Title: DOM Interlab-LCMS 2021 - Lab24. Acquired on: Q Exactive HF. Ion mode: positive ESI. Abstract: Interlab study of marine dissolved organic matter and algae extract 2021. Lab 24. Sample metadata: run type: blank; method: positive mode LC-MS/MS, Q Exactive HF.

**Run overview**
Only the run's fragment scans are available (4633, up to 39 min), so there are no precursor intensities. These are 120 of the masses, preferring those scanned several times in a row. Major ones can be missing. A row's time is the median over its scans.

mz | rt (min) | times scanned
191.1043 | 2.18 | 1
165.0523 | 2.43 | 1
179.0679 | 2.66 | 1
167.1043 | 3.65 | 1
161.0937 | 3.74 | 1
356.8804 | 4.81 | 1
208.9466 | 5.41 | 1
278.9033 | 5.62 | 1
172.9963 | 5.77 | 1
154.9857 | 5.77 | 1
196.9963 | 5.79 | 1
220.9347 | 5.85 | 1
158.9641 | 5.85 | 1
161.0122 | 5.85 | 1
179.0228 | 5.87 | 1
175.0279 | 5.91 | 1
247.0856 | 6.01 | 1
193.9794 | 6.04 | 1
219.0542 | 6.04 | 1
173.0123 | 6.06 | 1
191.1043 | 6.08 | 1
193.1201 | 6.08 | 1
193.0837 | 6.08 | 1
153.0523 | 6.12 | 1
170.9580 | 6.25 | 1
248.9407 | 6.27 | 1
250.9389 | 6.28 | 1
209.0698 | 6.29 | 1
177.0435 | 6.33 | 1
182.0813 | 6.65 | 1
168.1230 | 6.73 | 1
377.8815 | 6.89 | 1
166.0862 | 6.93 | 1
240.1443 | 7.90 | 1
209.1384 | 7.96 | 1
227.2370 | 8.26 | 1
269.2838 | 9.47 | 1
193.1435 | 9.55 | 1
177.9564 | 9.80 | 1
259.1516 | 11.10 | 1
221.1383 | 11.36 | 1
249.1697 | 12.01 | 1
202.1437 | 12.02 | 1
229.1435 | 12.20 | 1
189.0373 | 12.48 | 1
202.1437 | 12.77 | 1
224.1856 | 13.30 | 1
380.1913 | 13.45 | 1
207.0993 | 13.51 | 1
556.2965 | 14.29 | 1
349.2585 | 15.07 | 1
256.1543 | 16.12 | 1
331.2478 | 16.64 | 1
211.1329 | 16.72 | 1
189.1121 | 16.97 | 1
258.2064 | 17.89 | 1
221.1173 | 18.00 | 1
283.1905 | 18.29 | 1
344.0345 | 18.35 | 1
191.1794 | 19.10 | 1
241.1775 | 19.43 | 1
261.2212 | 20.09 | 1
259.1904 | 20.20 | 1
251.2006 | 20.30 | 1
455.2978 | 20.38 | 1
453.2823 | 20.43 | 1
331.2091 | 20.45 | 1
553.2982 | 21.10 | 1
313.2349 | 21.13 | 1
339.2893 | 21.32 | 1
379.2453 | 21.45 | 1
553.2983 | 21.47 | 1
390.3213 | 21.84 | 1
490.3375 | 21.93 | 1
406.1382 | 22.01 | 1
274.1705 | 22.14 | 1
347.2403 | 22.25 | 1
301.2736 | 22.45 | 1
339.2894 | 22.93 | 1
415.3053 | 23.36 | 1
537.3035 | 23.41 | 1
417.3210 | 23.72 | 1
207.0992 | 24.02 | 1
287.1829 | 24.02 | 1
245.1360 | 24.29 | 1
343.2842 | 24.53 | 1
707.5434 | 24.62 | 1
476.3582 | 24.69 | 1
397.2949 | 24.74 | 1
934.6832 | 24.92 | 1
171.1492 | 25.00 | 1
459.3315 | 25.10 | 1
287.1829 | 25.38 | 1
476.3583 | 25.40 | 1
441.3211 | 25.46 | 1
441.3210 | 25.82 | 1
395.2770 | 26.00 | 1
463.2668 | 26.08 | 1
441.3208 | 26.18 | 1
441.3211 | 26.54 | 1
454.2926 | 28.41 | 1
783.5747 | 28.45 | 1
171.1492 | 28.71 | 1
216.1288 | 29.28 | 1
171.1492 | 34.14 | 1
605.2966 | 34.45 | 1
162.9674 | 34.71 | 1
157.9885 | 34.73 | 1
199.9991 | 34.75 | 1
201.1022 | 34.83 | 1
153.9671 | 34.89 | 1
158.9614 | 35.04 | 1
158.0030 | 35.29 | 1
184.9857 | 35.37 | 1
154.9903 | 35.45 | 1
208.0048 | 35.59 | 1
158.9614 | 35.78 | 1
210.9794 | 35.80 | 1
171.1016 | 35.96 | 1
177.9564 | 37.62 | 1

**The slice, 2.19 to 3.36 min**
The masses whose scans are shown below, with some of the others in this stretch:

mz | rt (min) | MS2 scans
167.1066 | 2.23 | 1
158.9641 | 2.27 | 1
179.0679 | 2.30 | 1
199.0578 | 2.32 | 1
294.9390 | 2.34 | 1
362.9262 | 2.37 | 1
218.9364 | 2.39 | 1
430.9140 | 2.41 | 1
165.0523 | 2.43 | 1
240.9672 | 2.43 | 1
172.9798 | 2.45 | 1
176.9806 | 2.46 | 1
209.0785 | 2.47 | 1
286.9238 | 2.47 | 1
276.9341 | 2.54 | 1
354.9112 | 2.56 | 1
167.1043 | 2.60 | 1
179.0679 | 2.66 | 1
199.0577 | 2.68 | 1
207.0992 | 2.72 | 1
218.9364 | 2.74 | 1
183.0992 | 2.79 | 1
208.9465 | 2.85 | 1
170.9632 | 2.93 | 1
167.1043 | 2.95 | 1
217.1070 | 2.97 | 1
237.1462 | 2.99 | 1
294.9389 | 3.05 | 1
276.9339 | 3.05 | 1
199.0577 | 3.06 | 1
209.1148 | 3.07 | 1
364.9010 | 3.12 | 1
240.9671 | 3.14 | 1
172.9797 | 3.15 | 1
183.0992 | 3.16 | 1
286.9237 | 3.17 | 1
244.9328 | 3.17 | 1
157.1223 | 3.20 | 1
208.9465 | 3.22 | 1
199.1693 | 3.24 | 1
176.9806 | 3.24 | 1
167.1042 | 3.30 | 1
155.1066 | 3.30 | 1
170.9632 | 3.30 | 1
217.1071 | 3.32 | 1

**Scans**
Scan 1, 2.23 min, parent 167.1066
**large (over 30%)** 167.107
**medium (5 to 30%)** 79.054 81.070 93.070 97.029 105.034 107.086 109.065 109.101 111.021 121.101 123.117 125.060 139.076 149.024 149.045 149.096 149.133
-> Ion C10H15O2+, likely [M+H]+ of C10H14O2; structure open.
Peak formulas, by exact mass: m/z 167.107 C10H15O2+ (precursor); m/z 149.096 C10H13O+ (loss of H2O); m/z 139.076 C8H11O2+ (loss of C2H4); m/z 125.060 C7H9O2+ (loss of C3H6); m/z 123.117 C9H15+ (loss of CO2); m/z 121.101 C9H13+ (loss of CH2O2); m/z 109.101 C8H13+ (loss of C2H2O2); m/z 109.065 C7H9O+ (loss of C3H6O); m/z 107.086 C8H11+ (loss of C2H4O2); m/z 105.034 C7H5O+; m/z 97.029 C5H5O2+ (loss of C5H10); m/z 93.070 C7H9+ (loss of C3H6O2); m/z 81.070 C6H9+ (loss of C4H6O2); m/z 79.054 C6H7+ (loss of C4H8O2)

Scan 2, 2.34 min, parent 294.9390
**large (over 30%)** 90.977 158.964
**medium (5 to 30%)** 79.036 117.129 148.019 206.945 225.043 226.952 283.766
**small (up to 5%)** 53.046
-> Reads as salt cluster ion.

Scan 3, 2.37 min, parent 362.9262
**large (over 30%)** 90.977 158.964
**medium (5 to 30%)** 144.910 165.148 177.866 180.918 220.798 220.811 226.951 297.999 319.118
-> Reads as salt cluster ion.

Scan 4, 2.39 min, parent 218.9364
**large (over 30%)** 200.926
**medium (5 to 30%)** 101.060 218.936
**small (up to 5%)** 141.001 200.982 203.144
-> Reads as inorganic or metal-containing ion.

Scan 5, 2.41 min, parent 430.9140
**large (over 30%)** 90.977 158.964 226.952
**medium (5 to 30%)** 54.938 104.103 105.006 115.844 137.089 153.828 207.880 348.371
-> Reads as salt cluster ion.

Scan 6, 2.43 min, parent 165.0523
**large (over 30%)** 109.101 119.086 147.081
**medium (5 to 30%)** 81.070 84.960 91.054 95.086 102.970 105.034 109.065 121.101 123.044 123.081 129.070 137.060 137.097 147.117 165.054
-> Tentative composition C7H10NaO3+. Another ion of the same compound would help confirm this. Much of the strong signal is not assigned to this ion.

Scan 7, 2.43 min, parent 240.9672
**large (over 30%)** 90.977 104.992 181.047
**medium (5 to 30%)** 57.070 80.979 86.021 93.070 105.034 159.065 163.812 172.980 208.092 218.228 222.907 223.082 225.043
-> Probably not a sample metabolite as such: salt cluster ion, C4H5O6Na4+.

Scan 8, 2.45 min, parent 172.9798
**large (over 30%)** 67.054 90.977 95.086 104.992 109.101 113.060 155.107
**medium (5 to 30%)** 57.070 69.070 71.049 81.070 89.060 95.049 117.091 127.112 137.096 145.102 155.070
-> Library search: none. Formula: undetermined.

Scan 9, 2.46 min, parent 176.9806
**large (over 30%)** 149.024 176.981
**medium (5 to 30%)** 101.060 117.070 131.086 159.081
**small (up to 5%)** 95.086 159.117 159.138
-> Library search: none. Formula: undetermined.

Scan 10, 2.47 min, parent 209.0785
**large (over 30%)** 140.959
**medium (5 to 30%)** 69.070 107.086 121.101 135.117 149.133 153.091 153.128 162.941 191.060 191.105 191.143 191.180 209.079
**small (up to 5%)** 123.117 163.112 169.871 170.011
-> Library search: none. Formula: undetermined. Small ions: 153.091 C9H13O2+, 107.086 C8H11+, 69.070 C5H9+.

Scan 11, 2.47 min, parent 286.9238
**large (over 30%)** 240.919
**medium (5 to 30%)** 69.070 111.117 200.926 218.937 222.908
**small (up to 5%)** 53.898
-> Reads as inorganic or metal-containing ion.

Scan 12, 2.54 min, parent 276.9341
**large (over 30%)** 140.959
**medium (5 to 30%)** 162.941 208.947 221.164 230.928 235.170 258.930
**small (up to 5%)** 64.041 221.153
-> Reads as inorganic or metal-containing ion.

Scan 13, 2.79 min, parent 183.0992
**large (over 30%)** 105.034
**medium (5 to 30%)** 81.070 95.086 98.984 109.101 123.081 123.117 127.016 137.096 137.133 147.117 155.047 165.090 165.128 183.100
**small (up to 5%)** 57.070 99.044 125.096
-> Tentative composition C8H16NaO3+.

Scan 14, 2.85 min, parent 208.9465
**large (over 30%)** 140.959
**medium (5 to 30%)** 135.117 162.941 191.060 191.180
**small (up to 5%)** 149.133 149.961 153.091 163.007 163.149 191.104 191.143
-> Reads as inorganic or metal-containing ion.

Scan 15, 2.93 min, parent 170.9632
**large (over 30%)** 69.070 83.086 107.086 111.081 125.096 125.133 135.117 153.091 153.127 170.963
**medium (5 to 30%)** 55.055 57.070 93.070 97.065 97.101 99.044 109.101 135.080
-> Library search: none. Formula: undetermined.

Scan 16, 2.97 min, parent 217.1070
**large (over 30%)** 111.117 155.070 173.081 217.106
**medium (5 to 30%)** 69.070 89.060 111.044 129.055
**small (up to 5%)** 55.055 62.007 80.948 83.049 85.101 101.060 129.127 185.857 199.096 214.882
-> Ion C10H17O5+, likely [M+H]+ of C10H16O5; structure open.
Candidates, with the chance of each: Lactone G (AA-DEG), O=C1CCCCC(=O)OCCOCCO1 as [M+H]+ 0.48; bis(2-hydroxyethyl) hexanedioate, O=C(CCCCC(=O)OCCO)OCCO as [M+H-H2O]+ 0.08; other 0.44
Peak formulas, by exact mass: m/z 217.106 C10H17O5+ (precursor); m/z 199.096 C10H15O4+ (loss of H2O); m/z 173.081 C8H13O4+ (loss of C2H4O); m/z 155.070 C8H11O3+ (loss of C2H6O2); m/z 129.127 C8H17O+ (loss of C2O4); m/z 129.055 C6H9O3+ (loss of C4H8O2); m/z 111.117 C8H15+; m/z 111.044 C6H7O2+; m/z 101.060 C5H9O2+; m/z 89.060 C4H9O2+; m/z 85.101 C6H13+; m/z 83.049 C5H7O+; m/z 69.070 C5H9+; m/z 55.055 C4H7+

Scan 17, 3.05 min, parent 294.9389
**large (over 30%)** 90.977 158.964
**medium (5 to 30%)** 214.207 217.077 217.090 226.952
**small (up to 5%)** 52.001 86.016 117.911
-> Reads as salt cluster ion.

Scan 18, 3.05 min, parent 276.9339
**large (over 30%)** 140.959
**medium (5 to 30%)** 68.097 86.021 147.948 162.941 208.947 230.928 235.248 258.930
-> Reads as inorganic or metal-containing ion.

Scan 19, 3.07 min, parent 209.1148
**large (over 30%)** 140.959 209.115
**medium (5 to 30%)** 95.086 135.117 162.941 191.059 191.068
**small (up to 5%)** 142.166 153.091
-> Tentative composition C10H18NaO3+. Another ion of the same compound would help confirm this. Much of the strong signal is not assigned to this ion.

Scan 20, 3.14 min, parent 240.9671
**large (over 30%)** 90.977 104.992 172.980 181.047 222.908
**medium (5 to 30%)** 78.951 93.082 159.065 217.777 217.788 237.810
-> Probably not a sample metabolite as such: salt cluster ion, C4H5O6Na4+.

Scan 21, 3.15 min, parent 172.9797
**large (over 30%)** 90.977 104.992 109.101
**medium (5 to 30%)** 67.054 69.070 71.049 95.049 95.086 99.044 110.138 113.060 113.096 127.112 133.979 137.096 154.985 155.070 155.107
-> Probably not a sample metabolite as such: salt cluster ion, C3H4O4Na3+.

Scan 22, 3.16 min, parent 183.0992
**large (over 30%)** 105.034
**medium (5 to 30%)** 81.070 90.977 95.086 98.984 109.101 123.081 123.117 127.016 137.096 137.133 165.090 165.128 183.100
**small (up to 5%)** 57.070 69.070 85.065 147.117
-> Tentative composition C8H16NaO3+. Much of the strong signal is not assigned to this ion.

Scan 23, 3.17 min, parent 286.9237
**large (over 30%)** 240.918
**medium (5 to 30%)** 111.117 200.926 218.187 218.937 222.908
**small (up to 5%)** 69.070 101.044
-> Reads as inorganic or metal-containing ion.

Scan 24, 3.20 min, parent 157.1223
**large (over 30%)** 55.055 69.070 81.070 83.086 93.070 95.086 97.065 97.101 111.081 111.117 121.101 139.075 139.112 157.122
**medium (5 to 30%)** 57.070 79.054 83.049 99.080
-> Ion C9H17O2+, likely [M+H]+ of C9H16O2; structure open. Likely class: Lactones.
Candidates for C9H16O2 [M+H]+, with the chance of each: Hept-trans-2-en-1-yl acetate, CCCCC=CCOC(C)=O 0.03; hex-2-en-1-yl propanoate, CCCC=CCOC(=O)CC 0.03; Delta-nonalactone, CCCCC1CCCC(=O)O1 0.03; Allyl hexanoate, C=CCOC(=O)CCCCC 0.03; other 0.88
Peak formulas, by exact mass: m/z 157.122 C9H17O2+ (precursor); m/z 139.112 C9H15O+ (loss of H2O); m/z 121.101 C9H13+ (loss of 2 H2O); m/z 111.117 C8H15+ (loss of CH2O2); m/z 111.081 C7H11O+ (loss of C2H6O); m/z 99.080 C6H11O+ (loss of C3H6O); m/z 97.101 C7H13+ (loss of C2H4O2); m/z 97.065 C6H9O+ (loss of C3H8O); m/z 95.086 C7H11+ (loss of C2H6O2); m/z 93.070 C7H9+; m/z 83.086 C6H11+ (loss of C3H6O2); m/z 83.049 C5H7O+ (loss of C4H10O); m/z 81.070 C6H9+ (loss of C3H8O2); m/z 79.054 C6H7+; m/z 69.070 C5H9+ (loss of C4H8O2); m/z 57.070 C4H9+; m/z 55.055 C4H7+

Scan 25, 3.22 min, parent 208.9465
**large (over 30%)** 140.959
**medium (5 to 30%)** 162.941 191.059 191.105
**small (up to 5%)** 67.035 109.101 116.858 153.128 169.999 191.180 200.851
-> Reads as inorganic or metal-containing ion.

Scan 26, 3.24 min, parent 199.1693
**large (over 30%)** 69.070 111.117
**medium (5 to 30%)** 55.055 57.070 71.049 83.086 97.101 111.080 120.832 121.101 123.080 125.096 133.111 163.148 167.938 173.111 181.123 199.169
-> The ion is C12H23O2+.
Candidates for C12H24O3 [M+H-H2O]+, with the chance of each: CC(C)C(=O)OCC(C)(C)C(O)C(C)C 0.15; other 0.85
Peak formulas, by exact mass: m/z 199.169 C12H23O2+ (precursor); m/z 163.148 C12H19+ (loss of 2 H2O); m/z 125.096 C8H13O+ (loss of C4H10O); m/z 121.101 C9H13+; m/z 111.117 C8H15+ (loss of C4H8O2); m/z 111.080 C7H11O+ (loss of C5H12O); m/z 97.101 C7H13+; m/z 83.086 C6H11+; m/z 71.049 C4H7O+; m/z 69.070 C5H9+; m/z 57.070 C4H9+; m/z 55.055 C4H7+

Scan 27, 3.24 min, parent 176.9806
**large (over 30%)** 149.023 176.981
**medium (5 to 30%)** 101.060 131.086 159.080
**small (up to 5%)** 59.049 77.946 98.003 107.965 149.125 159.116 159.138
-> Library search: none. Formula: undetermined.

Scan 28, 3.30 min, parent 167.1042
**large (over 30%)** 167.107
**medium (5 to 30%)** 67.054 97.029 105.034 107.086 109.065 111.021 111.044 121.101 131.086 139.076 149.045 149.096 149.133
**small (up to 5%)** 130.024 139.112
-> The ion is C10H15O2+.
Peak formulas, by exact mass: m/z 167.107 C10H15O2+ (precursor); m/z 149.096 C10H13O+ (loss of H2O); m/z 139.112 C9H15O+ (loss of CO); m/z 139.076 C8H11O2+ (loss of C2H4); m/z 131.086 C10H11+ (loss of 2 H2O); m/z 121.101 C9H13+ (loss of CH2O2); m/z 111.044 C6H7O2+ (loss of C4H8); m/z 109.065 C7H9O+ (loss of C3H6O); m/z 107.086 C8H11+ (loss of C2H4O2); m/z 105.034 C7H5O+; m/z 97.029 C5H5O2+ (loss of C5H10); m/z 67.054 C5H7+

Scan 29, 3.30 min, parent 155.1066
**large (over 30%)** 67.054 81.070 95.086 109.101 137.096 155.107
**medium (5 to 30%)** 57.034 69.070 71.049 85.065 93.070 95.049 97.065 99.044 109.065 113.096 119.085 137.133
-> Ion C9H15O2+, likely [M+H]+ of C9H14O2; structure open.
Candidates for C9H14O2 [M+H]+, with the chance of each: 5-pent-1-enyloxolan-2-one, CCCC=CC1CCC(=O)O1 0.18; other 0.82
Peak formulas, by exact mass: m/z 155.107 C9H15O2+ (precursor); m/z 137.096 C9H13O+ (loss of H2O); m/z 119.085 C9H11+ (loss of 2 H2O); m/z 113.096 C7H13O+ (loss of C2H2O); m/z 109.101 C8H13+ (loss of CH2O2); m/z 109.065 C7H9O+ (loss of C2H6O); m/z 99.044 C5H7O2+ (loss of C4H8); m/z 97.065 C6H9O+ (loss of C3H6O); m/z 95.086 C7H11+ (loss of C2H4O2); m/z 95.049 C6H7O+ (loss of C3H8O); m/z 93.070 C7H9+ (loss of C2H6O2); m/z 85.065 C5H9O+ (loss of C4H6O); m/z 81.070 C6H9+ (loss of C3H6O2); m/z 71.049 C4H7O+ (loss of C5H8O); m/z 69.070 C5H9+ (loss of C4H6O2); m/z 67.054 C5H7+ (loss of C4H8O2); m/z 57.034 C3H5O+ (loss of C6H10O)

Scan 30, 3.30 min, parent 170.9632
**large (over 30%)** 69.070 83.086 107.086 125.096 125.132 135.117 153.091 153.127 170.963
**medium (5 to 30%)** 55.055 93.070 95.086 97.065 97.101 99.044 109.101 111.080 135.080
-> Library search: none. Formula: undetermined.

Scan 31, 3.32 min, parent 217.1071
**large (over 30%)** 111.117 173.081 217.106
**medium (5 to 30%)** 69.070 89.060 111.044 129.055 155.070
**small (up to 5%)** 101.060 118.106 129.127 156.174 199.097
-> Ion C10H17O5+, likely [M+H]+ of C10H16O5; structure open.
Candidates, with the chance of each: Lactone G (AA-DEG), O=C1CCCCC(=O)OCCOCCO1 as [M+H]+ 0.48; bis(2-hydroxyethyl) hexanedioate, O=C(CCCCC(=O)OCCO)OCCO as [M+H-H2O]+ 0.08; other 0.44
Peak formulas, by exact mass: m/z 217.106 C10H17O5+ (precursor); m/z 199.097 C10H15O4+ (loss of H2O); m/z 173.081 C8H13O4+ (loss of C2H4O); m/z 155.070 C8H11O3+ (loss of C2H6O2); m/z 129.127 C8H17O+ (loss of C2O4); m/z 129.055 C6H9O3+ (loss of C4H8O2); m/z 111.117 C8H15+; m/z 111.044 C6H7O2+; m/z 101.060 C5H9O2+; m/z 89.060 C4H9O2+; m/z 69.070 C5H9+

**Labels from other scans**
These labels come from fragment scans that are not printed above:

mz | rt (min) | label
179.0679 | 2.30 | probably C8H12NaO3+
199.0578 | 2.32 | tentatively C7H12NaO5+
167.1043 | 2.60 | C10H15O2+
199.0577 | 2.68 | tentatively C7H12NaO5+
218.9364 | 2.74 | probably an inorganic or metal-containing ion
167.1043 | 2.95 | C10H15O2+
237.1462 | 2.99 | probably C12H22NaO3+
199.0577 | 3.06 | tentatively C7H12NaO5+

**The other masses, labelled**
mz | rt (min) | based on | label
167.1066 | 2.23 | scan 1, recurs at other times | probably C10H14O2 [M+H]+ (perhaps background, or a peak's tail)
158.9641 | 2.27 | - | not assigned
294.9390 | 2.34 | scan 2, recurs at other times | probably a salt cluster ion (perhaps background, or a peak's tail)
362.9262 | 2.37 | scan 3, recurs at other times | probably a salt cluster ion (perhaps background, or a peak's tail)
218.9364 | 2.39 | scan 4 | probably an inorganic or metal-containing ion
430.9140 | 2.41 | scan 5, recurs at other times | probably a salt cluster ion (perhaps background, or a peak's tail)
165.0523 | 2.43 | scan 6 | tentatively C7H10NaO3+ (the spectrum may be mixed)
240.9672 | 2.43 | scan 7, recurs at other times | probably a salt cluster ion (perhaps background, or a peak's tail)
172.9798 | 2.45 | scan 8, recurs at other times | not assigned (perhaps background, or a peak's tail)
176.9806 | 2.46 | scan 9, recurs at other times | not assigned (perhaps background, or a peak's tail)
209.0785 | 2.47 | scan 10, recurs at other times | not assigned (perhaps background, or a peak's tail)
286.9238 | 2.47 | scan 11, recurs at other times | probably an inorganic or metal-containing ion (perhaps background, or a peak's tail)
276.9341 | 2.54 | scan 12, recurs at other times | probably an inorganic or metal-containing ion (perhaps background, or a peak's tail)
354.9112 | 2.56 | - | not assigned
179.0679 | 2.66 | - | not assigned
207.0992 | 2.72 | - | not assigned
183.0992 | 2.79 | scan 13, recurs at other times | tentatively C8H16NaO3+ (perhaps background, or a peak's tail)
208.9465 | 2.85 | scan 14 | probably an inorganic or metal-containing ion
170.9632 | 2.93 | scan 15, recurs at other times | not assigned (perhaps background, or a peak's tail)
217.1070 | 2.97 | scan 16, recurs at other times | probably C10H16O5 [M+H]+ (perhaps background, or a peak's tail)
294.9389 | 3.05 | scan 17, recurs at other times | probably a salt cluster ion (perhaps background, or a peak's tail)
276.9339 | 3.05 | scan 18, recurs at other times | probably an inorganic or metal-containing ion (perhaps background, or a peak's tail)
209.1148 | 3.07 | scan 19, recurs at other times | tentatively C10H18NaO3+ (the spectrum may be mixed) (perhaps background, or a peak's tail)
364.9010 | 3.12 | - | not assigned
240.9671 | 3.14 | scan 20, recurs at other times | probably a salt cluster ion (perhaps background, or a peak's tail)
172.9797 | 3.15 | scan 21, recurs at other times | probably a salt cluster ion (perhaps background, or a peak's tail)
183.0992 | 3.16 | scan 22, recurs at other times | tentatively C8H16NaO3+ (the spectrum may be mixed) (perhaps background, or a peak's tail)
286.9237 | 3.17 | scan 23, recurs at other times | probably an inorganic or metal-containing ion (perhaps background, or a peak's tail)
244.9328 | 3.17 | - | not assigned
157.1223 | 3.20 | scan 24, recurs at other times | probably C9H16O2 [M+H]+ (perhaps background, or a peak's tail)
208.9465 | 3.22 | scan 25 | probably an inorganic or metal-containing ion
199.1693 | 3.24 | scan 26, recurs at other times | C12H23O2+ (perhaps background, or a peak's tail)
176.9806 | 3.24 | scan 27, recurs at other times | not assigned (perhaps background, or a peak's tail)
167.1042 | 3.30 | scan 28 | C10H15O2+
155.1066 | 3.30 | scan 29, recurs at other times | probably C9H14O2 [M+H]+ (perhaps background, or a peak's tail)
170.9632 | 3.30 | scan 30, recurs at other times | not assigned (perhaps background, or a peak's tail)
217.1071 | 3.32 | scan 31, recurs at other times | probably C10H16O5 [M+H]+ (perhaps background, or a peak's tail)